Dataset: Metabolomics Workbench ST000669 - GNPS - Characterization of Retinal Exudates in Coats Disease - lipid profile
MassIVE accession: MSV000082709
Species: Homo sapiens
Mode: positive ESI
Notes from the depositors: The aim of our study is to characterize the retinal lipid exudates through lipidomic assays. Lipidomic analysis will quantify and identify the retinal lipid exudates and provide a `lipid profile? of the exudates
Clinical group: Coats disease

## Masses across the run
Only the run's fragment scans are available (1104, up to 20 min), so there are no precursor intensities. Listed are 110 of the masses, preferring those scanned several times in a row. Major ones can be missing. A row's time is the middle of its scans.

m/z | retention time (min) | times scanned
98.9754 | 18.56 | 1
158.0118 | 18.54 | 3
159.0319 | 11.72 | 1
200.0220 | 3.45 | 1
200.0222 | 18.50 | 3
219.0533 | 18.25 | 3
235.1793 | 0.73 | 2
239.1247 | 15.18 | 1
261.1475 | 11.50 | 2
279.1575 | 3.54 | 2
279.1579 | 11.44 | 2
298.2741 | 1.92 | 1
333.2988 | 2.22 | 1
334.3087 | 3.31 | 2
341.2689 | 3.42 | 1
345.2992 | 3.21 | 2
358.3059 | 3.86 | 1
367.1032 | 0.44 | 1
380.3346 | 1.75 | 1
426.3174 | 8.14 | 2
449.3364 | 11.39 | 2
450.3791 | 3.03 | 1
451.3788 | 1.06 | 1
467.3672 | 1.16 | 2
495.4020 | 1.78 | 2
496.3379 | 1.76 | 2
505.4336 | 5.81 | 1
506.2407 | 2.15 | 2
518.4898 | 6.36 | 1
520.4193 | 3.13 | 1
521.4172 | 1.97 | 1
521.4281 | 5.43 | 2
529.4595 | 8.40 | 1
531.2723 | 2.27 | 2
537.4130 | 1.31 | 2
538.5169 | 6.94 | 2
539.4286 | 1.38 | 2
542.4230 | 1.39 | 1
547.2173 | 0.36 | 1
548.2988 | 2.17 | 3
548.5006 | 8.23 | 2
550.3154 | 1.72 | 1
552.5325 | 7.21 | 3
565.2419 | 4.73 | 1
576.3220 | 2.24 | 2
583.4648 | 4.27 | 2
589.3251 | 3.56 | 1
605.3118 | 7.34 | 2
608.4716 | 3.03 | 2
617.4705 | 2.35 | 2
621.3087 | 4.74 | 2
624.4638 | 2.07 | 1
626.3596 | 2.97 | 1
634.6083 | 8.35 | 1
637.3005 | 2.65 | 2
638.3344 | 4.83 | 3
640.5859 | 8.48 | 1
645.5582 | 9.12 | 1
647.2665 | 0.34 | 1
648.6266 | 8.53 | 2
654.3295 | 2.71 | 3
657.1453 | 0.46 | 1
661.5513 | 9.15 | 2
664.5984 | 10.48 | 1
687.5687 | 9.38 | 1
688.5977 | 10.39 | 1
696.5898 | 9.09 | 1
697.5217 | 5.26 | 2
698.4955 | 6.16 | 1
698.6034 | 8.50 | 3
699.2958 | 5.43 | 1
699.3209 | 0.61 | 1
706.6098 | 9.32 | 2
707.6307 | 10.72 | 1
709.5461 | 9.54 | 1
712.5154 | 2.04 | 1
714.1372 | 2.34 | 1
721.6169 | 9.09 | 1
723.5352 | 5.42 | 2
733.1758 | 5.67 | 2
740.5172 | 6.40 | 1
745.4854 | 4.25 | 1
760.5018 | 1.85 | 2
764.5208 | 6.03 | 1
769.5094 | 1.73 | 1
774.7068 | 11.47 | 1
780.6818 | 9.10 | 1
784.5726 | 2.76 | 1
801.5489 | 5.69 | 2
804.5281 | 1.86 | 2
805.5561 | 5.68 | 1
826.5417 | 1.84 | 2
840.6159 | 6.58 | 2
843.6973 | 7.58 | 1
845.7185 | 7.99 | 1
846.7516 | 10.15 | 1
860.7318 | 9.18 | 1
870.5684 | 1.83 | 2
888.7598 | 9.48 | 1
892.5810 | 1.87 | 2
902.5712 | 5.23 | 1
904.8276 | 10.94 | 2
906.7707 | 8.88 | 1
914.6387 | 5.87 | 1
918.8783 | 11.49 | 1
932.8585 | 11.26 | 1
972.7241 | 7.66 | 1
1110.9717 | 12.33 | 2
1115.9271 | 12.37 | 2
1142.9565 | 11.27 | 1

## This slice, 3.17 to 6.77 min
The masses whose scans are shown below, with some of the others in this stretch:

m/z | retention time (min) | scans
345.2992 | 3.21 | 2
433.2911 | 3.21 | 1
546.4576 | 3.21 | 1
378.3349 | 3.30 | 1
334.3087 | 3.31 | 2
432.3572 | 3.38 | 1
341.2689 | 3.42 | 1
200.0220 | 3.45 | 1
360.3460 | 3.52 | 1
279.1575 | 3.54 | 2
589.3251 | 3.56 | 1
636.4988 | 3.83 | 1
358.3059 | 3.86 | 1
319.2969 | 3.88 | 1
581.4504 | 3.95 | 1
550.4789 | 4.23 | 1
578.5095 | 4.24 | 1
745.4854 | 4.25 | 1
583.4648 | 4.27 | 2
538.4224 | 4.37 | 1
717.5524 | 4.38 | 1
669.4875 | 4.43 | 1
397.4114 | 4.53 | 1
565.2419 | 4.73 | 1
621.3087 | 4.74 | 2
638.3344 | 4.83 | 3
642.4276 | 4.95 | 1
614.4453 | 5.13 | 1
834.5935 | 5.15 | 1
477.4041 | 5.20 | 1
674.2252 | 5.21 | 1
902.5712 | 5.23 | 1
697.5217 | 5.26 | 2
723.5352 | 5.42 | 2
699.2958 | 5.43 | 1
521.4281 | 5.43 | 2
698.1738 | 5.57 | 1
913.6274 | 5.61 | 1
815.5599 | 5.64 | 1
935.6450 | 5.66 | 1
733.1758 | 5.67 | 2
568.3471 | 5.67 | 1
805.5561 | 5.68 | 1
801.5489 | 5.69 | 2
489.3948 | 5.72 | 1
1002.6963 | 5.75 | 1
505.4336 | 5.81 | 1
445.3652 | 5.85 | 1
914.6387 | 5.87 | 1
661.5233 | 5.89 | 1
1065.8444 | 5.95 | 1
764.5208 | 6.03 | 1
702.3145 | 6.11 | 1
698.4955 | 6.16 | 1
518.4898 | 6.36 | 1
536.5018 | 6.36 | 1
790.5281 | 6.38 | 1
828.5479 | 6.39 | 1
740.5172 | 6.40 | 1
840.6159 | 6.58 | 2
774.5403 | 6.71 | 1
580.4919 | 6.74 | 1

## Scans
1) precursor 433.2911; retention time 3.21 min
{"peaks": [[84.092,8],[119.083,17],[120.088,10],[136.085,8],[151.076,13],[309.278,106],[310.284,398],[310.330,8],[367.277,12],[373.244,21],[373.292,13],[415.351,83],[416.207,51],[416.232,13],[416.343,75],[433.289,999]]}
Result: The ion is C24H42NaO5+. Another ion of the same compound would help confirm this.

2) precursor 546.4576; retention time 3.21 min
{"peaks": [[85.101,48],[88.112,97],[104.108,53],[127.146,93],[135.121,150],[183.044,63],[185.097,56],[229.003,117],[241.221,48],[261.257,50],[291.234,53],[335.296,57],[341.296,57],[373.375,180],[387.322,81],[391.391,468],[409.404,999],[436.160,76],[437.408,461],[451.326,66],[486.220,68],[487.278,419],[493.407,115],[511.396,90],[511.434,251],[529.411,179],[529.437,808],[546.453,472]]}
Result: Mass differences fit NH3 to 529.437. Low-mass fragments fit 104.108 C5H14NO+, 88.112 C5H14N+. No confident formula. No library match.

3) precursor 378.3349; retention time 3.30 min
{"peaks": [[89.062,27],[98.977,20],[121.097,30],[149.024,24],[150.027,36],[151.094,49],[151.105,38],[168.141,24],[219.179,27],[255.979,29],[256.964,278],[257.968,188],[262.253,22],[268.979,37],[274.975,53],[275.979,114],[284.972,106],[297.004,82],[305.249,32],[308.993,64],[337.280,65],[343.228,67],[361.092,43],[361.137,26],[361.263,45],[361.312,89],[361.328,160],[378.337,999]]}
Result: Best ion formula, uncertain: C24H44NO2+.

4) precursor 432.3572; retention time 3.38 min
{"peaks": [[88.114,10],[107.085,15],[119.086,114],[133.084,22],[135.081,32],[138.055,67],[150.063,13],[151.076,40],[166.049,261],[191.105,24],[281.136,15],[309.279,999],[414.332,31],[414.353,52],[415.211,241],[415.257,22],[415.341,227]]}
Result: Low-mass fragments fit 119.086 C9H11+. Ranked ion formulas (unconfirmed): C24H51NO3P+, score 0.10. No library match.

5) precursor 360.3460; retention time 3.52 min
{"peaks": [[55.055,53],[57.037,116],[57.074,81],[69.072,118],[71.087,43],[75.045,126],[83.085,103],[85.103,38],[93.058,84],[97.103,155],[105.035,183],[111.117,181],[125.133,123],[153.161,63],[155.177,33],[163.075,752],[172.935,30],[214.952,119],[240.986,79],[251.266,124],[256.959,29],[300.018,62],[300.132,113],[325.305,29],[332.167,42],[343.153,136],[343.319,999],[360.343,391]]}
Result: A weak lead: MG O-18:1, C21H42O3, [M+NH4]+.

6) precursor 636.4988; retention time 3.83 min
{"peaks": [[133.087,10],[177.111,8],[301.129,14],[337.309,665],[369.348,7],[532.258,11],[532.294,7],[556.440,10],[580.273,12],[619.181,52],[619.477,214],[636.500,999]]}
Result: Best ion formula, uncertain: C34H70NO9+.
Peak assignments:
- 636.500 precursor
- 619.477 C34H67O9+ (loss of NH3)
- 337.309 C22H41O2+

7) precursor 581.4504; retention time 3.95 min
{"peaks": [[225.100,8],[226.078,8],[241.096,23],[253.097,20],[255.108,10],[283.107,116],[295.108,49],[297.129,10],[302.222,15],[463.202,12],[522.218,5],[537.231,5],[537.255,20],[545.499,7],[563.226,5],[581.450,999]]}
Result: The ion is C36H62NaO4+. Another ion of the same compound would help confirm this.

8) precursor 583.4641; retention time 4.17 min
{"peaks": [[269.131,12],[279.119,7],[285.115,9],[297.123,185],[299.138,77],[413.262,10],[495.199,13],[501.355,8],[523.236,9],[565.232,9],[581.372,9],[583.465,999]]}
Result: Ranked ion formulas (unconfirmed): C33H63N2O6+, score 0.18. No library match.

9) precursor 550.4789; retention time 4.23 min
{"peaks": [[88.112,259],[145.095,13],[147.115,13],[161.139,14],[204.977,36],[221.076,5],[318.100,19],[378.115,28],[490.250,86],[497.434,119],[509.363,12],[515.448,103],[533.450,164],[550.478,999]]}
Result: Mass differences fit H2O + NH3 to 515.448. Low-mass fragments fit 161.139 C6H17N4O+, 88.112 C5H14N+. No confident formula. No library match.

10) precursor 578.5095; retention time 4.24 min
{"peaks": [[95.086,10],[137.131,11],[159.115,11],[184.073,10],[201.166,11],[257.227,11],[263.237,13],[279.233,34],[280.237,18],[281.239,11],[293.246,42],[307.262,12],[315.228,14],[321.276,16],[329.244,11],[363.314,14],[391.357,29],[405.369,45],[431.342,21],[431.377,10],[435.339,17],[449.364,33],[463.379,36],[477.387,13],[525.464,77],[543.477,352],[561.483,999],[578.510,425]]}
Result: Mass differences fit NH3 to 561.483, H2O + NH3 to 543.477. Ranked ion formulas (unconfirmed): C34H69NNaO4+, score 0.25. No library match.

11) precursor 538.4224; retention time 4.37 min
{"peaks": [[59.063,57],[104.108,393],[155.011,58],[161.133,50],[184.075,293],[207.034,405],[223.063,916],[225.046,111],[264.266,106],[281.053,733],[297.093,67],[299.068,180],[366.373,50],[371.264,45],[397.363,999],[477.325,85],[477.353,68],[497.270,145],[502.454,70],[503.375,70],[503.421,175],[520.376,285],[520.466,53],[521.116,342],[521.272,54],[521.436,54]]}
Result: Best ion formula, uncertain: C28H61NO6P+.

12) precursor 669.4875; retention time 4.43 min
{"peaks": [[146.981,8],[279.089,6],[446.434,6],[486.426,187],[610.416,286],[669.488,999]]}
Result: Mass differences fit C3H9N to 610.416. No confident formula. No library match.

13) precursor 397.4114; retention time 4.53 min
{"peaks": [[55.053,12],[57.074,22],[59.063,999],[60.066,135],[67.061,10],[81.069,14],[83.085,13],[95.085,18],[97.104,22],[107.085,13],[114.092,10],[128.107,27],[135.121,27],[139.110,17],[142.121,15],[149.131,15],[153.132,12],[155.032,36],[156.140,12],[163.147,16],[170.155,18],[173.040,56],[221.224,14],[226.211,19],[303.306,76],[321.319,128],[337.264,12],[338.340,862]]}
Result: Ion C25H53N2O+, likely [M]+ of C25H53N2O; structure open.

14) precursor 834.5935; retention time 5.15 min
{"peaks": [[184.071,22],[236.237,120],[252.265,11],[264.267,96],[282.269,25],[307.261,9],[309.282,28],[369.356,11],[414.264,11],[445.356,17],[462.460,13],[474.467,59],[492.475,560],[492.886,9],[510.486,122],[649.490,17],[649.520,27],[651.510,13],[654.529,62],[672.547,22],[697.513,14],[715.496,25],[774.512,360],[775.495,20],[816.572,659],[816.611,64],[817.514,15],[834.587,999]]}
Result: The ion is C44H84NO13+. Class: Sphingolipids.
Peak assignments:
- 834.587 precursor
- 774.512 C41H74O13+•
- 654.529 C38H72NO7+ (loss of C6H12O6)
- 510.486 C32H64NO3+
- 492.475 C32H62NO2+
- 474.467 C32H60NO+
- 264.267 C18H34N+
- 236.237 C16H30N+

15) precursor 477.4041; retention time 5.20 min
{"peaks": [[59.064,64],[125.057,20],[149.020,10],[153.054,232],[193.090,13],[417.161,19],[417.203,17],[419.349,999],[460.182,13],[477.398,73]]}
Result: Ranked ion formulas (unconfirmed): C29H53N2O3+, score 0.26. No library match.

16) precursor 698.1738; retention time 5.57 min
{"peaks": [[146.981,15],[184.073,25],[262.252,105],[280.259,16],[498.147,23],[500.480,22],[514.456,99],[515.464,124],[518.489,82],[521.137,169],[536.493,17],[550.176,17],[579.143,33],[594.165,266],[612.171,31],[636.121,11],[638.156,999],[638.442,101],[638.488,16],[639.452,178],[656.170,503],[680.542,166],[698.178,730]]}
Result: Mass differences fit C2H2O to 656.170, C2H4O2 to 638.156. Ranked ion formulas (unconfirmed): C26H36NO21+, score 0.14. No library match.

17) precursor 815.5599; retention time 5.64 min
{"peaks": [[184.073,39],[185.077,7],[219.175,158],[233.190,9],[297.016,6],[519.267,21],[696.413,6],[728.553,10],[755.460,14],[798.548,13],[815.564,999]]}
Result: Best ion formula, uncertain: C49H75N4O6+.
Peak assignments:
- 815.564 precursor
- 798.548 C49H72N3O6+ (loss of NH3)
- 233.190 C16H25O+
- 219.175 C15H23O+

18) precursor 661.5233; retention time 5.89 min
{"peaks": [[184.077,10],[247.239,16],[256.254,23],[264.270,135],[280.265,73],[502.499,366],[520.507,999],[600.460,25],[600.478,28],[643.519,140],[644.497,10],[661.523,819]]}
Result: Likely the lipid PE-Cer 34:1;O2 (C36H73N2O6P, [M+H]+).
Peak assignments:
- 661.523 precursor
- 643.519 C36H72N2O5P+ (loss of H2O)
- 520.507 C34H66NO2+ (loss of C2H8NO4P)
- 502.499 C34H64NO+
- 280.265 C18H34NO+
- 264.270 C18H34N+

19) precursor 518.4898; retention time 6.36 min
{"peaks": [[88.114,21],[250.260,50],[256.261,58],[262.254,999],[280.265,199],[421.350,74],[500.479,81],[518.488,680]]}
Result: Ranked ion formulas (unconfirmed): C34H64NO2+, score 0.93. Assuming C34H64NO2+: fragment formulas: 280.265 C18H34NO+, 262.254 C18H32N+. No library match.

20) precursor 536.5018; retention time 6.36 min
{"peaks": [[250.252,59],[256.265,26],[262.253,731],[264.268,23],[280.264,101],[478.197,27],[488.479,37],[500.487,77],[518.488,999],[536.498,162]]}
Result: The ion is C34H66NO3+.

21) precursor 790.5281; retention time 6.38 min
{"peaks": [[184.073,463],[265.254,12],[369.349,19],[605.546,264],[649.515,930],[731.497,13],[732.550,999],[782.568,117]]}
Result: Best ion formula, uncertain: C45H77NO8P+.

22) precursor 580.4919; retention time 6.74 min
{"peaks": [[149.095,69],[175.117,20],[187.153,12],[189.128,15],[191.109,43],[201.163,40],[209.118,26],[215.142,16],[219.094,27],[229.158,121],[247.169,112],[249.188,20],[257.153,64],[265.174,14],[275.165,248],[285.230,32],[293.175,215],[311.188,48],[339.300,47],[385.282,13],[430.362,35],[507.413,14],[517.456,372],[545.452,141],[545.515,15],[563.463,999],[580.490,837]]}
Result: Ion C35H66NO5+, likely [M+NH4]+ of C35H62O5; structure open. A better scan would help confirm this.
Peak assignments:
- 580.490 precursor
- 563.463 C35H63O5+ (loss of NH3)
- 293.175 C17H25O4+
- 275.165 C17H23O3+
- 257.153 C17H21O2+
- 247.169 C16H23O2+
- 229.158 C16H21O+
- 201.163 C15H21+
- 149.095 C10H13O+

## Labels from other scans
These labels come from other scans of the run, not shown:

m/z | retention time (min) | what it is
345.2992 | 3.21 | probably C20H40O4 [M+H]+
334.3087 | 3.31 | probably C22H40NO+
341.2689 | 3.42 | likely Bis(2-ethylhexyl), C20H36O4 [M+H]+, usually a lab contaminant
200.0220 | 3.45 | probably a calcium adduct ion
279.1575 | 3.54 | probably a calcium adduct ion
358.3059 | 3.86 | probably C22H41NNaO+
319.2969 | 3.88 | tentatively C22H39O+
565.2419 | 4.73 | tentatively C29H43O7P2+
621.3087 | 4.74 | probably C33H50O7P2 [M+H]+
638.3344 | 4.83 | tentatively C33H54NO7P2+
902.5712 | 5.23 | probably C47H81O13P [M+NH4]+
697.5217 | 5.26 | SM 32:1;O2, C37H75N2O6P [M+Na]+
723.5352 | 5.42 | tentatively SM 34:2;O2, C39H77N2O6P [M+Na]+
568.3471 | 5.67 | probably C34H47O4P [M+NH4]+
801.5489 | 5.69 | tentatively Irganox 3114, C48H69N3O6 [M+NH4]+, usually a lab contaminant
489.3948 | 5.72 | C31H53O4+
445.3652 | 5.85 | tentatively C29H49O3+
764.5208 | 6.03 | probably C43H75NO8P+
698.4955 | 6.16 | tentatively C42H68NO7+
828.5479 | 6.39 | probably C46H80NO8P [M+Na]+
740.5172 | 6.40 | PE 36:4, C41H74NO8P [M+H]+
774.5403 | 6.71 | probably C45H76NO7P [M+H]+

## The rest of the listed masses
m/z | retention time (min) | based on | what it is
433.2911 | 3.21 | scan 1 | probably C24H42NaO5+
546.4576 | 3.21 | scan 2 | no label
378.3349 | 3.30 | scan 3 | tentatively C24H44NO2+
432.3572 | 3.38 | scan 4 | no label
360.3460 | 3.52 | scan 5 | tentatively MG O-18:1, C21H42O3 [M+NH4]+
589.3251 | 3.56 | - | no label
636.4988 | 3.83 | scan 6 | tentatively C34H70NO9+
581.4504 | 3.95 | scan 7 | probably C36H62NaO4+
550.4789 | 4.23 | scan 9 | no label
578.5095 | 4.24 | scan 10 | no label
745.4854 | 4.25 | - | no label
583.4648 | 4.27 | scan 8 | no label
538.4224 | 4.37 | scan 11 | tentatively C28H61NO6P+
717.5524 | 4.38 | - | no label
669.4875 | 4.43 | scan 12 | no label
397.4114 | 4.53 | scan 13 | probably C25H53N2O [M]+
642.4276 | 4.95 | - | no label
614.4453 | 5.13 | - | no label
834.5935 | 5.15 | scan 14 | C44H84NO13+
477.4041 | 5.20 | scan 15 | no label
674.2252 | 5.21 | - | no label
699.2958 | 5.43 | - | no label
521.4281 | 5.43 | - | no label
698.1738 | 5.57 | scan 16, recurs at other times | no label (perhaps background, or a peak's tail)
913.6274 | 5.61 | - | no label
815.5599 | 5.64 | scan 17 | tentatively C49H75N4O6+
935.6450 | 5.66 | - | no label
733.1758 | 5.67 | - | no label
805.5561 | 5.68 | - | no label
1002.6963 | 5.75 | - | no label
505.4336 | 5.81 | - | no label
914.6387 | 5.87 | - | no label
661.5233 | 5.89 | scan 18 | likely PE-Cer 34:1;O2, C36H73N2O6P [M+H]+
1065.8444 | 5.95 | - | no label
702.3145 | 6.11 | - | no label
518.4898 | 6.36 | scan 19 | no label
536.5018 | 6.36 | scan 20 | probably C34H66NO3+
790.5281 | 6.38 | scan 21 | tentatively C45H77NO8P+
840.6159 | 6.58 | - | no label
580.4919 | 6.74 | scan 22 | probably C35H62O5 [M+NH4]+